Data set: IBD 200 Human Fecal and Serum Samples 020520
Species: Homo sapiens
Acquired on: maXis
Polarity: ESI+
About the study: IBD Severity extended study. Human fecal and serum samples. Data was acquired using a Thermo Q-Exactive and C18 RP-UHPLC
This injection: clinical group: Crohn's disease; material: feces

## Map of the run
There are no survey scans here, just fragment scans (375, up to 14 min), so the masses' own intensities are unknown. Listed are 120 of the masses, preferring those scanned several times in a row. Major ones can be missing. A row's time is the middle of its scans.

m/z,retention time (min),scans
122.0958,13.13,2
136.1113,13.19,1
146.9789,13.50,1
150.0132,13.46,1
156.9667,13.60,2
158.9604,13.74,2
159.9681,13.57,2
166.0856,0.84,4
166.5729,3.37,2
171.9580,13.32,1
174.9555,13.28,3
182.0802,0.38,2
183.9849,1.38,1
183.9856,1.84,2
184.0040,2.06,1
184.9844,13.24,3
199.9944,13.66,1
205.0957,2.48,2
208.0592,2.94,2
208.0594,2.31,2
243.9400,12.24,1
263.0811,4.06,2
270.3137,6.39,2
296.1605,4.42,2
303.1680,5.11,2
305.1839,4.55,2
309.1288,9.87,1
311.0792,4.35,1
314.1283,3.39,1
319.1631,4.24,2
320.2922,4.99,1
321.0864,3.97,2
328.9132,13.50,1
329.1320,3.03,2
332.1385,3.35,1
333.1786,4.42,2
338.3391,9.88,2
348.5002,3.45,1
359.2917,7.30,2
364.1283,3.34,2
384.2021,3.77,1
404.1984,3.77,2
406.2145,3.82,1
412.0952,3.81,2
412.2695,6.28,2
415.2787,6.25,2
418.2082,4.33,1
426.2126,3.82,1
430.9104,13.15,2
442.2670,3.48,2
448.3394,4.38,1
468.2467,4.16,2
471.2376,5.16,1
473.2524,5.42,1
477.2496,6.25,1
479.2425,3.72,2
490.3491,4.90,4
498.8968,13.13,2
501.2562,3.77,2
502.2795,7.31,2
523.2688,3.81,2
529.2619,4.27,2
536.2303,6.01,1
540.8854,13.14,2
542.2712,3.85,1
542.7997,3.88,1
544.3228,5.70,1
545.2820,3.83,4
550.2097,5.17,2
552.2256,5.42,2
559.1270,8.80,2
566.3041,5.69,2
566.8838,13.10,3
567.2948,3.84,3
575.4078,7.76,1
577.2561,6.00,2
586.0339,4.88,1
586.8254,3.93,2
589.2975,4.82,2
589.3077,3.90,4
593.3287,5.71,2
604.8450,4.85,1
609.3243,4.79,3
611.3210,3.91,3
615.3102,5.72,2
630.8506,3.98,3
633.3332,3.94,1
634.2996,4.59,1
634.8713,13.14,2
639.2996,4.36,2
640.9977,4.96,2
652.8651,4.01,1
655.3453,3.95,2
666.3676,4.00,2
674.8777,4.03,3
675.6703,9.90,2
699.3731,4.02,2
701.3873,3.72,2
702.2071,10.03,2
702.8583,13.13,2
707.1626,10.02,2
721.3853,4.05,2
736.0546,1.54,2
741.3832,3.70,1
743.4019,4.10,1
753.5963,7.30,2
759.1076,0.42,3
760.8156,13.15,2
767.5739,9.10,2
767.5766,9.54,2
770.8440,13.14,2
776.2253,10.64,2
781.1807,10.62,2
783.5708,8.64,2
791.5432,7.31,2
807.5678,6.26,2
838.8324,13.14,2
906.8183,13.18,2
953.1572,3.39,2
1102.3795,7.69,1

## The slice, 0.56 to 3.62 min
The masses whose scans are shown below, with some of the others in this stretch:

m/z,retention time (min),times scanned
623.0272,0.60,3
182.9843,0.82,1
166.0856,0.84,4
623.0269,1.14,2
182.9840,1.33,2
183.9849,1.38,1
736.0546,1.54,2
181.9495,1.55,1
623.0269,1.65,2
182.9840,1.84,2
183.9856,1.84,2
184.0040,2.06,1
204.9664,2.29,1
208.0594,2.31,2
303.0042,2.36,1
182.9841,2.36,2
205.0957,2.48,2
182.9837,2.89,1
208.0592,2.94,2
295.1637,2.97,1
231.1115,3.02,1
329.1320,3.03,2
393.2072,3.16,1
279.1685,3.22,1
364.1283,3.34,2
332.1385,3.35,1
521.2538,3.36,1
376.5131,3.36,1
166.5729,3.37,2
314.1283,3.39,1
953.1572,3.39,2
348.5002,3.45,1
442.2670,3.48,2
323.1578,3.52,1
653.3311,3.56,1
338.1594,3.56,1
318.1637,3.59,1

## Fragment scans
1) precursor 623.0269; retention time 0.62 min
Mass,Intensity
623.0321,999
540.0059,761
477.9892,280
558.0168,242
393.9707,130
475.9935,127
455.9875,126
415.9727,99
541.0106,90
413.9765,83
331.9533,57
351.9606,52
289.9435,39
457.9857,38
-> Likely inorganic or metal-containing ion. A better scan would help confirm this.

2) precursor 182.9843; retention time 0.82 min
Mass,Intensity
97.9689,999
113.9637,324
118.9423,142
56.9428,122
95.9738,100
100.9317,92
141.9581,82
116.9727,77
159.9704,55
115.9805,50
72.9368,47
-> Likely inorganic or metal-containing ion.

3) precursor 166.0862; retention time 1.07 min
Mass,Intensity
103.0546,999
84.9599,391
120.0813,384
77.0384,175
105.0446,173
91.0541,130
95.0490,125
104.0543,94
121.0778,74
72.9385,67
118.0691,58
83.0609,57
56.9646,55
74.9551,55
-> [M+H]+ of C9H11NO2, probably Phenylalanine, NC(Cc1ccccc1)C(=O)O. Class: Carboxylic acids and derivatives.
Ranked candidates for C9H11NO2 [M+H]+:
Phenylalanine, NC(Cc1ccccc1)C(=O)O 87%
something else 13%
Annotated peaks:
77.0384 C6H5+ phenyl
91.0541 C7H7+ benzyl/tropylium
95.0490 C6H7O+
103.0546 C8H7+
120.0813 C8H10N+ phenylalanine immonium

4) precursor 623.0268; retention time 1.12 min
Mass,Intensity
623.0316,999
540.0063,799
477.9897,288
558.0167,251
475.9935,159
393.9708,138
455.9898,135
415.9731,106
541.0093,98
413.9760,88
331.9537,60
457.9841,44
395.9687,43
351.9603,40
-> Likely inorganic or metal-containing ion. A better scan would help confirm this.

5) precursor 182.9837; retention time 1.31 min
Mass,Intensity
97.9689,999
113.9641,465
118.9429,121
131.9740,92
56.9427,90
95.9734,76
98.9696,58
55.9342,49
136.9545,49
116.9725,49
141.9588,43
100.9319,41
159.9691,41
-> Likely inorganic or metal-containing ion.

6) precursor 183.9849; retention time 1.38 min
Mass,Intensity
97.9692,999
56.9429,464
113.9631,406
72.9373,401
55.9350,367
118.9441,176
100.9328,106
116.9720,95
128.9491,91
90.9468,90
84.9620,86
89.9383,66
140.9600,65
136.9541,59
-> Likely inorganic or metal-containing ion.

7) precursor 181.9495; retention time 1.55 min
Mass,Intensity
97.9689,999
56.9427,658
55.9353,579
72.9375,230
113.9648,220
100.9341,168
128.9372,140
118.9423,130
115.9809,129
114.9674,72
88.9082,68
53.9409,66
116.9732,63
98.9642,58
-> Likely inorganic or metal-containing ion.

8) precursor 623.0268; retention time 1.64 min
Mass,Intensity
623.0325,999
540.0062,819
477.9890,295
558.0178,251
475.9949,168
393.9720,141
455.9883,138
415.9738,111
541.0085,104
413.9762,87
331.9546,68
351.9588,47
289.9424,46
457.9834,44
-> Likely inorganic or metal-containing ion. A better scan would help confirm this.

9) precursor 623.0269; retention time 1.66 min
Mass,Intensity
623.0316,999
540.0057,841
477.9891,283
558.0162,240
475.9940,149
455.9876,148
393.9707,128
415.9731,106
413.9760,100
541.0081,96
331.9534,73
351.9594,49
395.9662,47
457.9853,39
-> Likely inorganic or metal-containing ion.

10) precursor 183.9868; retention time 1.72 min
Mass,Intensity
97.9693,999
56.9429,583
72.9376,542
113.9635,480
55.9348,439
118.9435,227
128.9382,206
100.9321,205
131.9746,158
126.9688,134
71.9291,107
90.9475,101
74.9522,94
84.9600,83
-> Likely inorganic or metal-containing ion.

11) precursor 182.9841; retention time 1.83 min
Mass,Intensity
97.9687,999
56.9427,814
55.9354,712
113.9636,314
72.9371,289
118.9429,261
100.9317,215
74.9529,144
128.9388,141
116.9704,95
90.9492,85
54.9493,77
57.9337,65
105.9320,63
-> Likely inorganic or metal-containing ion.

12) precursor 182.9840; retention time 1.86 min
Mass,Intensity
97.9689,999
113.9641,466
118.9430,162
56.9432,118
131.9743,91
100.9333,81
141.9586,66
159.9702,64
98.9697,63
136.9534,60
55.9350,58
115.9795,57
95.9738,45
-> Likely inorganic or metal-containing ion.

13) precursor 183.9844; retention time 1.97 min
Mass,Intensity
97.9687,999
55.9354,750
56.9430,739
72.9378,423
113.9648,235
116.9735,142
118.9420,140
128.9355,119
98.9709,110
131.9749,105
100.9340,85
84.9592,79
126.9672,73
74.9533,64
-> Likely inorganic or metal-containing ion.

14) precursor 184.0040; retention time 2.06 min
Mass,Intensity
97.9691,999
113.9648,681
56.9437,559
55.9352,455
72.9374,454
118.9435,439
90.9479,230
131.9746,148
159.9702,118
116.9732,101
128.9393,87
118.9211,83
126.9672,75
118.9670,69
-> Likely inorganic or metal-containing ion.

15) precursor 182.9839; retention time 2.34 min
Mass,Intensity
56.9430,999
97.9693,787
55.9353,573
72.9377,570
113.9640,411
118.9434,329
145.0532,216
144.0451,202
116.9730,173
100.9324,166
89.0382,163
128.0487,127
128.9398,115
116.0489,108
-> Likely inorganic or metal-containing ion.

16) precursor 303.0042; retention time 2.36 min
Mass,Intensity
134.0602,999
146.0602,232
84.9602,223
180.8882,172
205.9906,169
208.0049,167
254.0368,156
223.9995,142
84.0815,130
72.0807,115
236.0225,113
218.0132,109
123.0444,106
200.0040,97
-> By mass alone: 84.0815 C5H10N+, 72.0807 C4H10N+. Formula: undetermined. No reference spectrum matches.

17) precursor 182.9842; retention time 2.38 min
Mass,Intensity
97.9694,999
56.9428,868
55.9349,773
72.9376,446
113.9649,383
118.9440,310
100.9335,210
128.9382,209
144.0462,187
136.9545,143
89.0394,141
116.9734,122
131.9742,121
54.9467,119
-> Likely inorganic or metal-containing ion.

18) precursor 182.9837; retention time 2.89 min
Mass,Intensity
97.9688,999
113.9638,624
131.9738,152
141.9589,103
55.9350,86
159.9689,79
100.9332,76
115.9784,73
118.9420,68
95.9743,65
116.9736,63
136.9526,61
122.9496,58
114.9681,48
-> Likely inorganic or metal-containing ion.

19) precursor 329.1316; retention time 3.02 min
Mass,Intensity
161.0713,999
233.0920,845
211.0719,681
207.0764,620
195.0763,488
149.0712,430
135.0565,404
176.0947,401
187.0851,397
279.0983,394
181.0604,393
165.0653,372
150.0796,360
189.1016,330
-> C14H21N2O7+; most likely C14H20N2O7 as [M+H]+. No structure assigned.
Ranked candidates for C14H20N2O7 [M+H]+:
COC1=C(NC(C(=O)O)C(C)O)CC(CO)=CC1=NCC(=O)O 39%
something else 61%
Annotated peaks:
135.0565 C7H7N2O+
149.0712 C8H9N2O+
150.0796 C8H10N2O+•
161.0713 C9H9N2O+
165.0653 C8H9N2O2+
176.0947 C10H12N2O+•
181.0604 C8H9N2O3+
189.1016 C11H13N2O+
195.0763 C9H11N2O3+
207.0764 C10H11N2O3+
211.0719 C9H11N2O4+
233.0920 C12H13N2O3+
279.0983 C13H15N2O5+

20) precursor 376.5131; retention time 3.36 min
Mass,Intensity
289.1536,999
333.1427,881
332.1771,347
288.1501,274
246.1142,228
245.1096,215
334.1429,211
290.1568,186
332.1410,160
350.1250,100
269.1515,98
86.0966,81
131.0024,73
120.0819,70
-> By mass alone: 120.0819 C8H10N+, 86.0966 C5H12N+. Formula: undetermined. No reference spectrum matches.

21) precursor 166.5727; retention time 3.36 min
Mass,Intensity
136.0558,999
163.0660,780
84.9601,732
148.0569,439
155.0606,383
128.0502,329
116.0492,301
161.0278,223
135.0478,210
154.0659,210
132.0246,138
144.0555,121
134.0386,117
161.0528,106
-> Formula: undetermined. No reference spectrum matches.

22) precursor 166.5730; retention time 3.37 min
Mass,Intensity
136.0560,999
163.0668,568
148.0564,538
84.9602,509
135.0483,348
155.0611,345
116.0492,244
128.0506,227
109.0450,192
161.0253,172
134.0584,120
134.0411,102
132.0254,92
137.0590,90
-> Formula: undetermined. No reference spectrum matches.

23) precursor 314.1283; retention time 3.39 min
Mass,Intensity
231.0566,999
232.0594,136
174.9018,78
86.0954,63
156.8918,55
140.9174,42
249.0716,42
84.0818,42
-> Composition C17H17FN3O2+; not identified further. This ion alone may not settle the call.
Annotated peaks:
84.0818 C5H10N+
231.0566 C12H8FN2O2+

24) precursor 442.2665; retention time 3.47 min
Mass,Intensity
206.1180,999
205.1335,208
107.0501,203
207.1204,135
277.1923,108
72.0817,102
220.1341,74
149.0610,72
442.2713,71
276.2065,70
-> C25H36N3O4+; most likely C25H35N3O4 as [M+H]+. No structure assigned.
Ranked candidates for C25H35N3O4 [M+H]+:
NCCCCN(CCCNC(=O)CCc1ccc(O)cc1)C(=O)CCc1ccc(O)cc1 (in silico) 11%
O=C(CCc1ccc(O)cc1)NCCCCNCCCNC(=O)CCc1ccc(O)cc1 (in silico) 5%
something else 84%
Annotated peaks:
72.0817 C4H10N+
107.0501 C7H7O+
149.0610 C9H9O2+
205.1335 C12H17N2O+
206.1180 C12H16NO2+
220.1341 C13H18NO2+
276.2065 C16H26N3O+
277.1923 C16H25N2O2+
442.2713 precursor

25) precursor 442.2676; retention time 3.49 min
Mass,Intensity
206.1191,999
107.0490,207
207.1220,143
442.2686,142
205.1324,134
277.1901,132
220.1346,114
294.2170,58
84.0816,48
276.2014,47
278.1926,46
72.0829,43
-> C25H36N3O4+; most likely C25H35N3O4 as [M+H]+. No structure assigned.
Ranked candidates for C25H35N3O4 [M+H]+:
NCCCCN(CCCNC(=O)CCc1ccc(O)cc1)C(=O)CCc1ccc(O)cc1 (in silico) 11%
O=C(CCc1ccc(O)cc1)NCCCCNCCCNC(=O)CCc1ccc(O)cc1 (in silico) 5%
something else 84%
Annotated peaks:
84.0816 C5H10N+
107.0490 C7H7O+
206.1191 C12H16NO2+
220.1346 C13H18NO2+
277.1901 C16H25N2O2+
294.2170 C16H28N3O2+
442.2686 precursor

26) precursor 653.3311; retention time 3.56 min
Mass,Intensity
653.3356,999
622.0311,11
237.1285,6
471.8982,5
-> Tentative composition C28H54NaO15+. This ion alone may not settle the call.

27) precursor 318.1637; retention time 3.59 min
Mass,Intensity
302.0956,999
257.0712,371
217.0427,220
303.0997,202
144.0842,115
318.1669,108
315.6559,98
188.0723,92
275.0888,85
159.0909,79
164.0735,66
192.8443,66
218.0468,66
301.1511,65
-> Tentative composition C13H24N3O6+. This spectrum alone may not be enough to confirm it. Some main peaks are unassigned, so the spectrum may be mixed.

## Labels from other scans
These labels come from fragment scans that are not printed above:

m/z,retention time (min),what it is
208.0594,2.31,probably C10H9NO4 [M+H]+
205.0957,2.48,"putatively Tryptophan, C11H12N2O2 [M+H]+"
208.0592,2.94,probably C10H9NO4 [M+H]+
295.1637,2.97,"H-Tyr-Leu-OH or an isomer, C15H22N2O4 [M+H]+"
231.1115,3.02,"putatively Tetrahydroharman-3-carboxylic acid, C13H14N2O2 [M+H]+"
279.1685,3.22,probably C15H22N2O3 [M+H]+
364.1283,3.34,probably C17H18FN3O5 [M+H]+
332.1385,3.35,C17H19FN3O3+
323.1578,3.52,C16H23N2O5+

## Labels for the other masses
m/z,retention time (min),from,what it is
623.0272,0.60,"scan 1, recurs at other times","probably an inorganic or metal-containing ion (perhaps background, or a peak's tail)"
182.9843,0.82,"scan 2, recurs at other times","probably an inorganic or metal-containing ion (perhaps background, or a peak's tail)"
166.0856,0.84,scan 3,"likely Phenylalanine, C9H11NO2 [M+H]+"
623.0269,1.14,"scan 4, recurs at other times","probably an inorganic or metal-containing ion (perhaps background, or a peak's tail)"
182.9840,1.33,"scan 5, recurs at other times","probably an inorganic or metal-containing ion (perhaps background, or a peak's tail)"
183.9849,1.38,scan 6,probably an inorganic or metal-containing ion
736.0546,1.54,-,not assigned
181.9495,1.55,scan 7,probably an inorganic or metal-containing ion
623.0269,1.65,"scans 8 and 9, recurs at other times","probably an inorganic or metal-containing ion (perhaps background, or a peak's tail)"
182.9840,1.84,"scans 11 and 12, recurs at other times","probably an inorganic or metal-containing ion (perhaps background, or a peak's tail)"
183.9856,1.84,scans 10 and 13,probably an inorganic or metal-containing ion
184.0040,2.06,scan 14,probably an inorganic or metal-containing ion
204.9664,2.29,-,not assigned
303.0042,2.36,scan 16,not assigned
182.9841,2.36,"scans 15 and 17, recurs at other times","probably an inorganic or metal-containing ion (perhaps background, or a peak's tail)"
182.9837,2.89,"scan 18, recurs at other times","probably an inorganic or metal-containing ion (perhaps background, or a peak's tail)"
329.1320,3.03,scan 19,probably C14H20N2O7 [M+H]+
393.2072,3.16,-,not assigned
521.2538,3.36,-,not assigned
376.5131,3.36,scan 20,not assigned
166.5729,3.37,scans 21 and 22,not assigned
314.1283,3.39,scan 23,probably C17H17FN3O2+
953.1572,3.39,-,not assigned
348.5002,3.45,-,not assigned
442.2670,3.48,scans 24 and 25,probably C25H35N3O4 [M+H]+
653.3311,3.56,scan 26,tentatively C28H54NaO15+
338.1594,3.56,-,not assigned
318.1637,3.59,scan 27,tentatively C13H24N3O6+ (the spectrum may be mixed)